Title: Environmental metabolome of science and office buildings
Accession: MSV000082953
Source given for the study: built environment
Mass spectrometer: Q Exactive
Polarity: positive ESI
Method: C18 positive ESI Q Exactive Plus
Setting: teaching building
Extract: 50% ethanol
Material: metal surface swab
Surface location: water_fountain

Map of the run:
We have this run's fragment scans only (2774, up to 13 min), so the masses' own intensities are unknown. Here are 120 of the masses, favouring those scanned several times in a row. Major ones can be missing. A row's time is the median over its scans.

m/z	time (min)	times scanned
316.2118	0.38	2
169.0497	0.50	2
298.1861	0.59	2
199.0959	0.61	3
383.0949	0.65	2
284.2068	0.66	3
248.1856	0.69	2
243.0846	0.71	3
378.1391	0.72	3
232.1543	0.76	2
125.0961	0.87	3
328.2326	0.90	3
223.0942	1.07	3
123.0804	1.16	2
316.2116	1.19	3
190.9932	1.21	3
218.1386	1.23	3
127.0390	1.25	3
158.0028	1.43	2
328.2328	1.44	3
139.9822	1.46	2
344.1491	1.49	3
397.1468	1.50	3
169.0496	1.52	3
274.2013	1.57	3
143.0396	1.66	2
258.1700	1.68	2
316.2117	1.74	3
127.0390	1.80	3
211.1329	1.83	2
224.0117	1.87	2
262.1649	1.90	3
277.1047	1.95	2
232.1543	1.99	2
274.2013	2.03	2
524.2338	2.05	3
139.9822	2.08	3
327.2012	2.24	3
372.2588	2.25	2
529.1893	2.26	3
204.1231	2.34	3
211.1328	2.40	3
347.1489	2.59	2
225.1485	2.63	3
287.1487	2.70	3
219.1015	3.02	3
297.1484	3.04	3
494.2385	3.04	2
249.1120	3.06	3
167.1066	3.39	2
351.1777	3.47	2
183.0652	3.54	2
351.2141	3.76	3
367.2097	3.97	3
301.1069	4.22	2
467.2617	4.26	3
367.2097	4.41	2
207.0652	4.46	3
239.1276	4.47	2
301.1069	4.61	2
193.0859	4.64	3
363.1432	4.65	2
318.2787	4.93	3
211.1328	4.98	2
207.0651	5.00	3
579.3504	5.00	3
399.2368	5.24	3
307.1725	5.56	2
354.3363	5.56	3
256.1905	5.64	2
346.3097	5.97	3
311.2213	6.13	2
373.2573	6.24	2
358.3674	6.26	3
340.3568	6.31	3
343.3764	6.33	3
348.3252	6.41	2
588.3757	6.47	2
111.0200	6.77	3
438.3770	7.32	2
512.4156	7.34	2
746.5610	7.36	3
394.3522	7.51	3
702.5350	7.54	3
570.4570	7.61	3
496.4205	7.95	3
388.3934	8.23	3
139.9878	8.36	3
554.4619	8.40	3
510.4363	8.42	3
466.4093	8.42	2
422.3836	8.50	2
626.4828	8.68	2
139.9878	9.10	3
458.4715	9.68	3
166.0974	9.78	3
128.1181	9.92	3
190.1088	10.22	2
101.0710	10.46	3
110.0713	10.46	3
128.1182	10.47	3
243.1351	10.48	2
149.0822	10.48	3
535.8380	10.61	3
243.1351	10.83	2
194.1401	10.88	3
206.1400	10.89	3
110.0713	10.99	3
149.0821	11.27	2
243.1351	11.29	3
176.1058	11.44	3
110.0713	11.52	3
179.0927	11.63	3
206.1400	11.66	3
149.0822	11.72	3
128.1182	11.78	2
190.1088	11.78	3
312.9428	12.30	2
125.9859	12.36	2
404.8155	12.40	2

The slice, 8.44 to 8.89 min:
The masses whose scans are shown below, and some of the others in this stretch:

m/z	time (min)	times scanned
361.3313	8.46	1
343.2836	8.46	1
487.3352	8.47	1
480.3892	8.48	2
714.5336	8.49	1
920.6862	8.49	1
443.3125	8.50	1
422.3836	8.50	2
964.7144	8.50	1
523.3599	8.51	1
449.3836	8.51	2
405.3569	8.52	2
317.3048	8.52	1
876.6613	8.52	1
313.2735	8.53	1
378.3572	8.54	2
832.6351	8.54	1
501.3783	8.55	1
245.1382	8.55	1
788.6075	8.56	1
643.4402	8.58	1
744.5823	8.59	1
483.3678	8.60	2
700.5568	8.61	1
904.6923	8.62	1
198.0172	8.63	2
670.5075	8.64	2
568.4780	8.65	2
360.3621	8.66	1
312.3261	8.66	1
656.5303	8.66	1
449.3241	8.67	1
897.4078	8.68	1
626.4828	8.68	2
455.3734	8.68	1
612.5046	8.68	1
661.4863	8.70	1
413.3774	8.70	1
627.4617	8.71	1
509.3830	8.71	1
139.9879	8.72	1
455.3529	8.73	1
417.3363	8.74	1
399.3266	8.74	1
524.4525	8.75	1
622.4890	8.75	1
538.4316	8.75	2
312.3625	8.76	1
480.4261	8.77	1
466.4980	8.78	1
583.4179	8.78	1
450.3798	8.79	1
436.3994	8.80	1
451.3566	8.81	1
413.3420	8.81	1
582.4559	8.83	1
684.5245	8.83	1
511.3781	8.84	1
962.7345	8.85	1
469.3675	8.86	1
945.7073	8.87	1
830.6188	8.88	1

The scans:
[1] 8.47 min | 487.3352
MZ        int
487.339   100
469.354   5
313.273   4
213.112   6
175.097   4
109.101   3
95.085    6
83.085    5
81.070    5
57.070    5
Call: Small ions: 109.101 C8H13+, 95.085 C7H11+, 83.085 C6H11+, 81.070 C6H9+, 57.070 C4H9+.

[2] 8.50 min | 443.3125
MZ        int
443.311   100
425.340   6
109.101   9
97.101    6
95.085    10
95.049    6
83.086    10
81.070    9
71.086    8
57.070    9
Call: Small ions: 109.101 C8H13+, 97.101 C7H13+, 95.085 C7H11+, 95.049 C6H7O+, 83.086 C6H11+, 81.070 C6H9+, 71.086 C5H11+, 57.070 C4H9+. Tentative formulas, best first: C23H43N2O6+ 0.11.

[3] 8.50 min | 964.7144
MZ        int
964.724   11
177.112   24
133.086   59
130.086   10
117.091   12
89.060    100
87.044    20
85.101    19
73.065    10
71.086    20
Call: C48H102NO17+; most likely C48H98O17 as [M+NH4]+. No structure assigned.
Peaks: 71.086 C5H11+; 73.065 C4H9O+; 85.101 C6H13+; 87.044 C4H7O2+; 89.060 C4H9O2+; 117.091 C6H13O2+; 133.086 C6H13O3+; 177.112 C8H17O4+; 964.724 precursor

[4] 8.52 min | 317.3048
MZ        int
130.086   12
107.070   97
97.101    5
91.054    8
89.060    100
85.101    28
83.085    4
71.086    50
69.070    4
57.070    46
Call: C19H41O3+; most likely C19H40O3 as [M+H]+. No structure assigned.
Ranked candidates for C19H40O3 [M+H]+: 2-(2-pentadecoxyethoxy)ethanol, CCCCCCCCCCCCCCCOCCOCCO, p=0.25; CC(C)CCCCCCCCCCCCOCCOCCO (in silico), p=0.04; 2-[2-(3,7,11-trimethyldodecoxy)ethoxy]ethanol, CC(C)CCCC(C)CCCC(C)CCOCCOCCO, p=0.03; something else, p=0.68
Peaks: 57.070 C4H9+; 69.070 C5H9+; 71.086 C5H11+; 83.085 C6H11+; 85.101 C6H13+; 97.101 C7H13+; 107.070 C4H11O3+

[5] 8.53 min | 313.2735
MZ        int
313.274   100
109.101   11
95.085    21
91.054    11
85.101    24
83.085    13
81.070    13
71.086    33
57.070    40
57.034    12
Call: The ion is C19H37O3+.
Peaks: 57.034 C3H5O+; 57.070 C4H9+; 71.086 C5H11+; 81.070 C6H9+; 83.085 C6H11+; 85.101 C6H13+; 91.054 C7H7+; 95.085 C7H11+; 109.101 C8H13+; 313.274 precursor

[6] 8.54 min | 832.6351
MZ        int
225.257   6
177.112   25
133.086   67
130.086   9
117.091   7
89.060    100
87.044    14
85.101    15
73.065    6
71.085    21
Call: C42H90NO14+; most likely C42H86O14 as [M+NH4]+. No structure assigned.
Peaks: 71.085 C5H11+; 73.065 C4H9O+; 85.101 C6H13+; 87.044 C4H7O2+; 89.060 C4H9O2+; 117.091 C6H13O2+; 133.086 C6H13O3+; 177.112 C8H17O4+; 225.257 C16H33+

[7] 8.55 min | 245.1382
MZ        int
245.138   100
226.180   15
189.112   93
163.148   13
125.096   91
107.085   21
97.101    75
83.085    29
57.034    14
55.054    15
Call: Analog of Diethyl 2-methyl-3-oxosuccinate (CCOC(=O)C(=O)C(C)C(=O)OCC); mass difference +42.0470, +C3H6. Formula C12H20O5, [M+H]+. Treat the relationship as a lead only.
Peaks: 55.054 C4H7+; 57.034 C3H5O+; 83.085 C6H11+; 97.101 C7H13+; 107.085 C8H11+; 125.096 C8H13O+; 189.112 C9H17O4+ (loss of C3H4O); 245.138 precursor

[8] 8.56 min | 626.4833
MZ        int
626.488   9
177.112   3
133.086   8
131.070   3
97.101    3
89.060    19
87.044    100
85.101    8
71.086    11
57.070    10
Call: C32H68NO10+; most likely C32H64O10 as [M+NH4]+. No structure assigned.
Ranked candidates for C32H64O10 [M+NH4]+: CCCCCCCCCCCCCCCC(=O)OCCOCCOCCOCCOCCOCCOCCOCCO, p=0.48; something else, p=0.52
Peaks: 57.070 C4H9+; 71.086 C5H11+; 85.101 C6H13+; 87.044 C4H7O2+; 89.060 C4H9O2+; 133.086 C6H13O3+; 626.488 precursor

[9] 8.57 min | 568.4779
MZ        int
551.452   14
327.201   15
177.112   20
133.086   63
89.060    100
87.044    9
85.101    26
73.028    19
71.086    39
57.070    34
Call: The ion is C30H66NO8+. Likely class: Organooxygen compounds.
Peaks: 57.070 C4H9+; 71.086 C5H11+; 73.028 C3H5O2+; 85.101 C6H13+; 87.044 C4H7O2+; 327.201 C14H31O8+; 551.452 C30H63O8+ (loss of NH3)

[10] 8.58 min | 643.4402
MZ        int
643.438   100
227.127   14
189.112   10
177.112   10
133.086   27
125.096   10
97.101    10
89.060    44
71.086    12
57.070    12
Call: Best ion formula, uncertain: C35H63O10+.
Peaks: 57.070 C4H9+; 71.086 C5H11+; 97.101 C7H13+; 125.096 C8H13O+; 189.112 C9H17O4+; 227.127 C12H19O4+; 643.438 precursor

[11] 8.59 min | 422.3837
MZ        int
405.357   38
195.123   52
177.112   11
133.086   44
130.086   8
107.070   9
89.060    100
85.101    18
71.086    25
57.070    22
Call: [M+NH4]+ of C23H48O5; probably 2-[2-[2-(2-pentadecoxyethoxy)ethoxy]ethoxy]ethanol, CCCCCCCCCCCCCCCOCCOCCOCCOCCO or a near isomer.
Peaks: 57.070 C4H9+; 71.086 C5H11+; 85.101 C6H13+; 107.070 C4H11O3+; 195.123 C8H19O5+; 405.357 C23H49O5+ (loss of NH3)

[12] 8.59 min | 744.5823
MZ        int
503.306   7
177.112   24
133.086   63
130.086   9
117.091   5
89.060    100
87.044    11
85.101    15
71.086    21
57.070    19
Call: C38H82NO12+; most likely C38H78O12 as [M+NH4]+. No structure assigned.
Ranked candidates for C38H78O12 [M+NH4]+: CCCCCCCCCCCCCCCCOCCOCCOCCOCCOCCOCCOCCOCCOCCOCCOCCO, p=0.44; something else, p=0.56
Peaks: 57.070 C4H9+; 71.086 C5H11+; 85.101 C6H13+; 87.044 C4H7O2+; 89.060 C4H9O2+; 117.091 C6H13O2+; 133.086 C6H13O3+; 177.112 C8H17O4+; 503.306 C22H47O12+

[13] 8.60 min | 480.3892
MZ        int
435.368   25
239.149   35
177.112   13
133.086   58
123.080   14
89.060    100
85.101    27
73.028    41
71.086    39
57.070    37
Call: C25H54NO7+; most likely C25H50O7 as [M+NH4]+. No structure assigned. Likely class: Carboxylic acids and derivatives.
Ranked candidates for C25H50O7 [M+NH4]+: CCCCCCCCCCCCCCOCCOCCOCCOCCOCCOC=O (in silico), p=0.11; CCCCCCCCCCCCCOCCOCCOCCOCCOCCOC(C)=O, p=0.05; something else, p=0.84
Peaks: 57.070 C4H9+; 71.086 C5H11+; 73.028 C3H5O2+; 85.101 C6H13+; 123.080 C8H11O+; 239.149 C10H23O6+; 435.368 C24H51O6+ (loss of CH3NO)

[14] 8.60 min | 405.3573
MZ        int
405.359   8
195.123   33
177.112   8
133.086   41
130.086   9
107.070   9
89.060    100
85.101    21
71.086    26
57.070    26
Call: Comes out with scan 11, and together they fit one molecule, C23H48O5, as [M+NH4]+ there and [M+H]+ here. That would make the ion C23H49O5+.
Peaks: 57.070 C4H9+; 71.086 C5H11+; 85.101 C6H13+; 107.070 C4H11O3+; 195.123 C8H19O5+; 405.359 precursor

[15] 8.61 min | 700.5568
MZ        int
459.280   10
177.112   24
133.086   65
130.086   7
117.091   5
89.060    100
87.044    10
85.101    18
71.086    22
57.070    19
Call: C36H78NO11+; most likely C36H74O11 as [M+NH4]+. No structure assigned. Likely class: Organooxygen compounds.
Ranked candidates for C36H74O11 [M+NH4]+: CCCCCCCCCCCCCCCCOCCOCCOCCOCCOCCOCCOCCOCCOCCOCCO, p=0.50; something else, p=0.50
Peaks: 57.070 C4H9+; 71.086 C5H11+; 85.101 C6H13+; 87.044 C4H7O2+; 89.060 C4H9O2+; 117.091 C6H13O2+; 133.086 C6H13O3+; 177.112 C8H17O4+; 459.280 C20H43O11+

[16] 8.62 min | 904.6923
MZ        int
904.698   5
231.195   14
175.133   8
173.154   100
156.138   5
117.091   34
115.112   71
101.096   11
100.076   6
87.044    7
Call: Best ion formula, uncertain: C46H98NO15+.
Ranked candidates for C46H94O15 [M+NH4]+: CCCCOCC(C)OCC(C)OCC(C)OCC(C)OCC(C)OCC(C)OCC(C)OCC(C)OCC(C)OCC(C)OCC(C)OCC(C)OCC(C)OCC(C)O, p=0.43; CCCCOC(C)COC(C)COC(C)COC(C)COC(C)COC(C)COC(C)COC(C)COC(C)COC(C)COC(C)COC(C)COC(C)COC(C)CO, p=0.09; something else, p=0.48
Peaks: 87.044 C4H7O2+; 101.096 C6H13O+; 115.112 C7H15O+; 117.091 C6H13O2+; 156.138 C9H18NO+; 173.154 C10H21O2+; 175.133 C9H19O3+; 231.195 C13H27O3+; 904.698 precursor

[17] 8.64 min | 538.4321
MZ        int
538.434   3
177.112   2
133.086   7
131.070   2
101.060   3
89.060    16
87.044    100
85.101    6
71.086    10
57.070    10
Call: C28H60NO8+; most likely C28H56O8 as [M+NH4]+. No structure assigned.
Peaks: 57.070 C4H9+; 71.086 C5H11+; 85.101 C6H13+; 87.044 C4H7O2+; 538.434 precursor

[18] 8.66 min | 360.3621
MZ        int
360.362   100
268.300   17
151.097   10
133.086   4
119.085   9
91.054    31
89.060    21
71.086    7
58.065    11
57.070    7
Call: The ion is C25H46N+.
Peaks: 57.070 C4H9+; 58.065 C3H8N+; 71.086 C5H11+; 91.054 C7H7+; 119.085 C9H11+; 268.300 C18H38N+ (loss of C7H8); 360.362 precursor

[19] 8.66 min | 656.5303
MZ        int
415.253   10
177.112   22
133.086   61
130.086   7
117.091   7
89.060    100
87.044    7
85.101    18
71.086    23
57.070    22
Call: The ion is C34H74NO10+.
Peaks: 57.070 C4H9+; 71.086 C5H11+; 85.101 C6H13+; 87.044 C4H7O2+; 117.091 C6H13O2+; 415.253 C18H39O10+

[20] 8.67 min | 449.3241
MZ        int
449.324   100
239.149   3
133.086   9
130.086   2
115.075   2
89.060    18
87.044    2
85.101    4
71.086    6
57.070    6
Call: C25H46NaO5+; most likely C25H46O5 as [M+Na]+. No structure assigned.
Peaks: 57.070 C4H9+; 71.086 C5H11+; 85.101 C6H13+; 87.044 C4H7O2+; 115.075 C6H11O2+; 449.324 precursor

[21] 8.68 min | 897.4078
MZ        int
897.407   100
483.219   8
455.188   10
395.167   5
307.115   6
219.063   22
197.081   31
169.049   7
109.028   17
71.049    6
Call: Best ion formula, uncertain: C42H66NaO19+.
Peaks: 71.049 C4H7O+; 109.028 C6H5O2+; 169.049 C8H9O4+; 197.081 C10H13O4+; 219.063 C10H12NaO4+; 307.115 C14H20NaO6+; 395.167 C18H28NaO8+; 455.188 C20H32NaO10+; 483.219 C22H36NaO10+; 897.407 precursor

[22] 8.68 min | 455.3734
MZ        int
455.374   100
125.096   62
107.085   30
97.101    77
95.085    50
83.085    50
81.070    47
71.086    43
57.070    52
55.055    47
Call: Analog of MG 24:1; mass difference +13.9793, +O -H2. Ion C27H51O5+, neutral C27H50O5. Treat the relationship as a lead only.
Peaks: 55.055 C4H7+; 57.070 C4H9+; 71.086 C5H11+; 81.070 C6H9+; 83.085 C6H11+; 95.085 C7H11+; 97.101 C7H13+; 107.085 C8H11+; 125.096 C8H13O+; 455.374 precursor

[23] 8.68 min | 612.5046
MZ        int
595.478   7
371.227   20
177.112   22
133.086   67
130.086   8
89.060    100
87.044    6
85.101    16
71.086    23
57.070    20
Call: [M+NH4]+ of C32H66O9; a weak lead is CCCCCCCCCCCCCCCCOCCOCCOCCOCCOCCOCCOCCOCCO or something close to it.
Peaks: 57.070 C4H9+; 71.086 C5H11+; 85.101 C6H13+; 87.044 C4H7O2+; 371.227 C16H35O9+; 595.478 C32H67O9+ (loss of NH3)

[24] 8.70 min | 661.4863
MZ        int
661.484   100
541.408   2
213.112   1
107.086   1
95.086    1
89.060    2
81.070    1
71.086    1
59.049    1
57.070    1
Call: Best ion formula, uncertain: C34H70NaO10+.
Peaks: 57.070 C4H9+; 59.049 C3H7O+; 71.086 C5H11+; 81.070 C6H9+; 95.086 C7H11+; 107.086 C8H11+; 213.112 C11H17O4+; 661.484 precursor

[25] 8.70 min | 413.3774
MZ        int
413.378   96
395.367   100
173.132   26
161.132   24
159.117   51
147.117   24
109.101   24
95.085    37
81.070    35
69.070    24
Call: The ion is C29H49O+.
Peaks: 69.070 C5H9+; 81.070 C6H9+; 95.085 C7H11+; 109.101 C8H13+; 147.117 C11H15+; 159.117 C12H15+; 161.132 C12H17+; 173.132 C13H17+; 395.367 C29H47+ (loss of H2O); 413.378 precursor

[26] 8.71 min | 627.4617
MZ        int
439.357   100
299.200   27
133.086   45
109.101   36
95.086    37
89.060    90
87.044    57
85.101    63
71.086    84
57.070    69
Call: C39H63O6+; most likely C39H62O6 as [M+H]+. No structure assigned.
Ranked candidates for C39H62O6 [M+H]+: C=C(C)C1CCC2(C(=O)OCC)CCC3(C)C(CCC4C5(C)CCC(OC(=O)CC(C)(C)CC(=O)O)C(C)(C)C5CCC43C)C12, p=0.08; C=C(C)C1CCC2(C(=O)OCCC)CCC3(C)C(CCC4C5(C)CCC(OC(=O)CC(C)(C)C(=O)O)C(C)(C)C5CCC43C)C12, p=0.06; CC1(C)CCC2(C(=O)O)CCC3(C)C(=CCC4C5(C)CCC(OC(=O)CCCCCCCC(=O)O)C(C)(C)C5CCC43C)C2C1 (in silico), p=0.04; something else, p=0.82
Peaks: 57.070 C4H9+; 71.086 C5H11+; 85.101 C6H13+; 87.044 C4H7O2+; 95.086 C7H11+; 109.101 C8H13+; 299.200 C20H27O2+; 439.357 C30H47O2+

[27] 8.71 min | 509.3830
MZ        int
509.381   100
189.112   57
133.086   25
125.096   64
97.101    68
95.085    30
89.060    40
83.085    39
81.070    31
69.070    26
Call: Best ion formula, uncertain: C30H53O6+.
Peaks: 69.070 C5H9+; 81.070 C6H9+; 83.085 C6H11+; 95.085 C7H11+; 97.101 C7H13+; 125.096 C8H13O+; 189.112 C9H17O4+; 509.381 precursor

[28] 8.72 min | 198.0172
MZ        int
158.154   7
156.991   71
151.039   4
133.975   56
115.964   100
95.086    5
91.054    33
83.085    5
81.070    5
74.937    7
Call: No confident match or formula.

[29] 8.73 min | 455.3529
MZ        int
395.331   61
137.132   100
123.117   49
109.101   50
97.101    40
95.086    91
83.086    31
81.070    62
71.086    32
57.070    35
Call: C30H47O3+; most likely C30H46O3 as [M+H]+. No structure assigned.
Peaks: 57.070 C4H9+; 71.086 C5H11+; 81.070 C6H9+; 83.086 C6H11+; 95.086 C7H11+; 97.101 C7H13+; 109.101 C8H13+; 123.117 C9H15+; 137.132 C10H17+; 395.331 C28H43O+ (loss of C2H4O2)

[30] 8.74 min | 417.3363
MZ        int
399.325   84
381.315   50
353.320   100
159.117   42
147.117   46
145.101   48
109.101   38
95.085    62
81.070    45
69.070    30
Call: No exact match. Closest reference: 7alpha-Hydroxycholesterol, CC(C)CCCC(C)C1CCC2C3C(O)C=C4CC(O)CCC4(C)C3CCC12C ([M+H-H2O]+ 385.3465), shifted by +31.9898 (+O2). That gives C27H45O3+. Most simply two more oxygens, position undetermined. Treat the relationship as a lead only.
Peaks: 69.070 C5H9+; 81.070 C6H9+; 95.085 C7H11+; 109.101 C8H13+; 145.101 C11H13+; 147.117 C11H15+; 159.117 C12H15+; 399.325 C27H43O2+ (loss of H2O)

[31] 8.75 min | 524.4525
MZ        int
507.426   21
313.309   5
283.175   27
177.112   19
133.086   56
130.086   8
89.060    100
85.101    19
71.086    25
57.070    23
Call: [M+NH4]+ of C28H58O7; a weak lead is CCCCCCCCCCCCCCCCOCCOCCOCCOCCOCCOCCO or something close to it.
Peaks: 57.070 C4H9+; 71.086 C5H11+; 85.101 C6H13+; 283.175 C12H27O7+; 507.426 C28H59O7+ (loss of NH3)

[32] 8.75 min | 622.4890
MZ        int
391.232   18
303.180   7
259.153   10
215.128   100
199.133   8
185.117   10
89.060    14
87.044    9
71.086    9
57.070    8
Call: Best ion formula, uncertain: C33H68NO9+. This ion alone may not settle the call.
Peaks: 57.070 C4H9+; 71.086 C5H11+; 87.044 C4H7O2+; 185.117 C10H17O3+; 199.133 C11H19O3+; 215.128 C11H19O4+; 259.153 C13H23O5+; 303.180 C15H27O6+

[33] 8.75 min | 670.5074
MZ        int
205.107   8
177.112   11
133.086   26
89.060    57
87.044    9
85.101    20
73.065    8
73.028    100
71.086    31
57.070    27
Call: C34H72NO11+; most likely C34H68O11 as [M+NH4]+. No structure assigned.
Peaks: 57.070 C4H9+; 71.086 C5H11+; 73.028 C3H5O2+; 73.065 C4H9O+; 85.101 C6H13+; 87.044 C4H7O2+; 89.060 C4H9O2+; 133.086 C6H13O3+; 177.112 C8H17O4+; 205.107 C9H17O5+

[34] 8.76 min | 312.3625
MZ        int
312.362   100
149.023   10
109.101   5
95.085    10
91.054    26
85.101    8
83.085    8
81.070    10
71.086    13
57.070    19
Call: Best ion formula, uncertain: C21H46N+. The call may need more than this one scan.

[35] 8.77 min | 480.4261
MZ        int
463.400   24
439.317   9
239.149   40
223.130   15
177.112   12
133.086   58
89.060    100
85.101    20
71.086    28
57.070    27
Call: C26H58NO6+; most likely C26H54O6 as [M+NH4]+. No structure assigned.
Ranked candidates for C26H54O6 [M+NH4]+: 2-[2-[2-[2-(2-hexadecoxyethoxy)ethoxy]ethoxy]ethoxy]ethanol, CCCCCCCCCCCCCCCCOCCOCCOCCOCCOCCO, p=0.48; something else, p=0.52
Peaks: 57.070 C4H9+; 71.086 C5H11+; 85.101 C6H13+; 239.149 C10H23O6+; 463.400 C26H55O6+ (loss of NH3)

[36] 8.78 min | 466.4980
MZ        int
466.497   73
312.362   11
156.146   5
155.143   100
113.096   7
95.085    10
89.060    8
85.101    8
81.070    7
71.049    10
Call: Best ion formula, uncertain: C31H64NO+.
Peaks: 71.049 C4H7O+; 81.070 C6H9+; 85.101 C6H13+; 95.085 C7H11+; 113.096 C7H13O+; 155.143 C10H19O+; 312.362 C21H46N+; 466.497 precursor

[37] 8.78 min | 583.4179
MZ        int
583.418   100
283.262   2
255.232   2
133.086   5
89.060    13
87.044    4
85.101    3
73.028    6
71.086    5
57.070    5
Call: Small ions: 133.086 C6H13O3+, 89.060 C4H9O2+, 87.044 C4H7O2+, 85.101 C6H13+, 73.028 C3H5O2+, 71.086 C5H11+, 57.070 C4H9+. Often a marker: 133.086 (polyethylene glycol unit), 89.060 (polyethylene glycol unit); isomers are possible.

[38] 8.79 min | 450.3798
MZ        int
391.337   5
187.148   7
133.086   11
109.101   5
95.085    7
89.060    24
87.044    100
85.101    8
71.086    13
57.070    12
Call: Tentative formulas, best first: C24H52NO6+ 0.54. Top candidate: [M+NH4]+ of C24H48O6. If C24H52NO6+: fragments: 187.148 C14H19+, 109.101 C8H13+, 95.085 C7H11+, 87.044 C4H7O2+, 85.101 C6H13+, 71.086 C5H11+, 57.070 C4H9+.

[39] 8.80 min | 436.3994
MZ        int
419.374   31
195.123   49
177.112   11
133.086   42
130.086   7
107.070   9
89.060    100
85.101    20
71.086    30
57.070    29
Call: [M+NH4]+ of C24H50O5; probably 2-[2-[2-(2-hexadecoxyethoxy)ethoxy]ethoxy]ethanol, CCCCCCCCCCCCCCCCOCCOCCOCCOCCO or a near isomer. Likely class: Organooxygen compounds.
Peaks: 57.070 C4H9+; 71.086 C5H11+; 85.101 C6H13+; 107.070 C4H11O3+; 195.123 C8H19O5+; 419.374 C24H51O5+ (loss of NH3)

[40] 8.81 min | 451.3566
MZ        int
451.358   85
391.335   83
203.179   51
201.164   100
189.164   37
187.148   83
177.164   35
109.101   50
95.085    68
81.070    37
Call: The ion is C31H47O2+.
Peaks: 81.070 C6H9+; 95.085 C7H11+; 109.101 C8H13+; 177.164 C13H21+; 187.148 C14H19+; 189.164 C14H21+; 201.164 C15H21+; 203.179 C15H23+; 391.335 C29H43+ (loss of C2H4O2); 451.358 precursor

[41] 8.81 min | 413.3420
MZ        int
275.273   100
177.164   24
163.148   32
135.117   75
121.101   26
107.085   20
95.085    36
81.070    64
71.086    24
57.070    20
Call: The ion is C28H45O2+.
Peaks: 57.070 C4H9+; 71.086 C5H11+; 81.070 C6H9+; 95.085 C7H11+; 107.085 C8H11+; 121.101 C9H13+; 135.117 C10H15+; 163.148 C12H19+; 177.164 C13H21+; 275.273 C20H35+

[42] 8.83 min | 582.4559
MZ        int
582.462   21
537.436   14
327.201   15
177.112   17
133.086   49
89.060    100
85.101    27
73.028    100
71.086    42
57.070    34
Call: C30H64NO9+; most likely C30H60O9 as [M+NH4]+. No structure assigned.
Peaks: 57.070 C4H9+; 71.086 C5H11+; 73.028 C3H5O2+; 85.101 C6H13+; 89.060 C4H9O2+; 133.086 C6H13O3+; 177.112 C8H17O4+; 327.201 C14H31O8+; 537.436 C29H61O8+ (loss of CH3NO); 582.462 precursor

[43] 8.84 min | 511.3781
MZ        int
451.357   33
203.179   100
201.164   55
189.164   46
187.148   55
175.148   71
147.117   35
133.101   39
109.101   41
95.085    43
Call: The ion is C33H51O4+.
Peaks: 95.085 C7H11+; 109.101 C8H13+; 133.101 C10H13+; 147.117 C11H15+; 175.148 C13H19+; 187.148 C14H19+; 189.164 C14H21+; 201.164 C15H21+; 203.179 C15H23+; 451.357 C31H47O2+ (loss of C2H4O2)

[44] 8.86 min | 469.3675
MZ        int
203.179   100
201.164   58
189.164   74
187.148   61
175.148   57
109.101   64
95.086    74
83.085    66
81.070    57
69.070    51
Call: C31H49O3+; most likely C31H48O3 as [M+H]+. No structure assigned. Likely class: Prenol lipids.
Peaks: 69.070 C5H9+; 81.070 C6H9+; 83.085 C6H11+; 95.086 C7H11+; 109.101 C8H13+; 175.148 C13H19+; 187.148 C14H19+; 189.164 C14H21+; 201.164 C15H21+; 203.179 C15H23+

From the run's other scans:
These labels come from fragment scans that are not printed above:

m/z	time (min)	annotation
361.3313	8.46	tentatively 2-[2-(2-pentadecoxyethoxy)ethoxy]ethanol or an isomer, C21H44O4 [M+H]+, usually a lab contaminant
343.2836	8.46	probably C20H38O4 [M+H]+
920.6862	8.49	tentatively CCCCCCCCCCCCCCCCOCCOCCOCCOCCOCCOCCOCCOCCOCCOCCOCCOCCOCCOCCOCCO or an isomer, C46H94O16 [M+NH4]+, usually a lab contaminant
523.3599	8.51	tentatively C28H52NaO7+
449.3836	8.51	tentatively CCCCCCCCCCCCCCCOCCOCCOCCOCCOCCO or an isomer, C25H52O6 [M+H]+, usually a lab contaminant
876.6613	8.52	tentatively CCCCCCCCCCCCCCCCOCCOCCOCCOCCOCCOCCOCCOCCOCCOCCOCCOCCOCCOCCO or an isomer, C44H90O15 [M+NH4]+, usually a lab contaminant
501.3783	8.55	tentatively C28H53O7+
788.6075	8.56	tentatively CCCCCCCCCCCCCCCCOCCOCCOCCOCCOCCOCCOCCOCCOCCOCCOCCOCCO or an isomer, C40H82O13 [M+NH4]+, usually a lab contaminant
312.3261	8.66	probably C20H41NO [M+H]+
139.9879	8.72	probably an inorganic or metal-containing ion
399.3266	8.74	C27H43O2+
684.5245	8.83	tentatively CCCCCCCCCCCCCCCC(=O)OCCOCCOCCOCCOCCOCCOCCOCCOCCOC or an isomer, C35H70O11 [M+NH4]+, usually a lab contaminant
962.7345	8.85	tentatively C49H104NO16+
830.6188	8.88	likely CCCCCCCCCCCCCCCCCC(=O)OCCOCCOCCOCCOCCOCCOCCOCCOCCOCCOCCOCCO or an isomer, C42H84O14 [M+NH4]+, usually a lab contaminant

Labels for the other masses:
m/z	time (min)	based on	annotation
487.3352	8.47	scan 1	unlabelled
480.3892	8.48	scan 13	probably C25H50O7 [M+NH4]+
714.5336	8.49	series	likely an ethoxylated polymer, one of a series with steps of C2H4O
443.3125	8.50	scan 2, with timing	probably [M+K]+ of the molecule that gives 422.3836 (C23H48O5), usually a lab contaminant
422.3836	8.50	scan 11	likely 2-[2-[2-(2-pentadecoxyethoxy)ethoxy]ethoxy]ethanol or an isomer, C23H48O5 [M+NH4]+, usually a lab contaminant
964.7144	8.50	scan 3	probably C48H98O17 [M+NH4]+
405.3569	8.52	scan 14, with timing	probably [M+H]+ of the molecule that gives 422.3836 (C23H48O5), usually a lab contaminant
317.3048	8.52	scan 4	probably C19H40O3 [M+H]+, in a PEG-type series, so probably a contaminant
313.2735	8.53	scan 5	C19H37O3+
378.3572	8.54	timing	probably [M+NH4]+ of the molecule that gives 361.3313 (tentatively 2-[2-(2-pentadecoxyethoxy)ethoxy]ethanol or an isomer), usually a lab contaminant
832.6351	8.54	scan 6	probably C42H86O14 [M+NH4]+
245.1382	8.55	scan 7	probably C12H20O5 [M+H]+
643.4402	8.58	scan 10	tentatively C35H63O10+
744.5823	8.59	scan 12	probably C38H78O12 [M+NH4]+
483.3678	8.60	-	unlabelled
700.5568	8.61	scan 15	probably C36H74O11 [M+NH4]+
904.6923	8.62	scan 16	tentatively C46H98NO15+
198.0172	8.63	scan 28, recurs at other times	unlabelled (perhaps background, or a peak's tail)
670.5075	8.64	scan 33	probably C34H68O11 [M+NH4]+, in a PEG-type series, so probably a contaminant
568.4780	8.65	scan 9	C30H66NO8+
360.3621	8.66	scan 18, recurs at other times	C25H46N+ (perhaps background, or a peak's tail)
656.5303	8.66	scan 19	C34H74NO10+
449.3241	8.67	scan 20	probably C25H46O5 [M+Na]+
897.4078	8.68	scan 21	tentatively C42H66NaO19+
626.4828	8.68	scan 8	probably C32H64O10 [M+NH4]+, in a PEG-type series, so probably a contaminant
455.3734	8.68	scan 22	C27H51O5+
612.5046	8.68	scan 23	tentatively CCCCCCCCCCCCCCCCOCCOCCOCCOCCOCCOCCOCCOCCO or an isomer, C32H66O9 [M+NH4]+, usually a lab contaminant
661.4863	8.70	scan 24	tentatively C34H70NaO10+
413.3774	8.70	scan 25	C29H49O+
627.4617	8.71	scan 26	probably C39H62O6 [M+H]+
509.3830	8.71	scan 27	tentatively C30H53O6+
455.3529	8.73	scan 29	probably C30H46O3 [M+H]+
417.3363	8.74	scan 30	C27H45O3+
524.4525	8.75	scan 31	tentatively CCCCCCCCCCCCCCCCOCCOCCOCCOCCOCCOCCO or an isomer, C28H58O7 [M+NH4]+, usually a lab contaminant
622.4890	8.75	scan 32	tentatively C33H68NO9+
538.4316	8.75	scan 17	probably C28H56O8 [M+NH4]+, in a PEG-type series, so probably a contaminant
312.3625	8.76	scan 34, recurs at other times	tentatively C21H46N+ (perhaps background, or a peak's tail)
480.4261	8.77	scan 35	probably C26H54O6 [M+NH4]+
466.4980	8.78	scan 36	tentatively C31H64NO+
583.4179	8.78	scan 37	unlabelled
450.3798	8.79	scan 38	unlabelled
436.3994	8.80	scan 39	likely 2-[2-[2-(2-hexadecoxyethoxy)ethoxy]ethoxy]ethanol or an isomer, C24H50O5 [M+NH4]+, usually a lab contaminant
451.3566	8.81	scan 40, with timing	probably [M+H-H2O]+ of the molecule that gives 469.3675 (C31H48O3)
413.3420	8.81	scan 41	C28H45O2+
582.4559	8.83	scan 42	probably C30H60O9 [M+NH4]+, in a PEG-type series, so probably a contaminant
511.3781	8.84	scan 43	C33H51O4+
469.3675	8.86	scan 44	probably C31H48O3 [M+H]+
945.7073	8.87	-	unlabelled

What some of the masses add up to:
- At 8.46 min, 2 masses probably come from one molecule, tentatively 2-[2-(2-pentadecoxyethoxy)ethoxy]ethanol or an isomer (C21H44O4), usually a lab contaminant: 361.3313 [M+H]+ and 378.3572 [M+NH4]+.
- At 8.50 min, 3 masses probably come from one molecule, likely 2-[2-[2-(2-pentadecoxyethoxy)ethoxy]ethoxy]ethanol or an isomer (C23H48O5), usually a lab contaminant: 422.3836 [M+NH4]+, 405.3569 [M+H]+ and 443.3125 [M+K]+.
- At 8.86 min, 2 masses probably come from one molecule, C31H48O3: 469.3675 [M+H]+ and 451.3566 [M+H-H2O]+.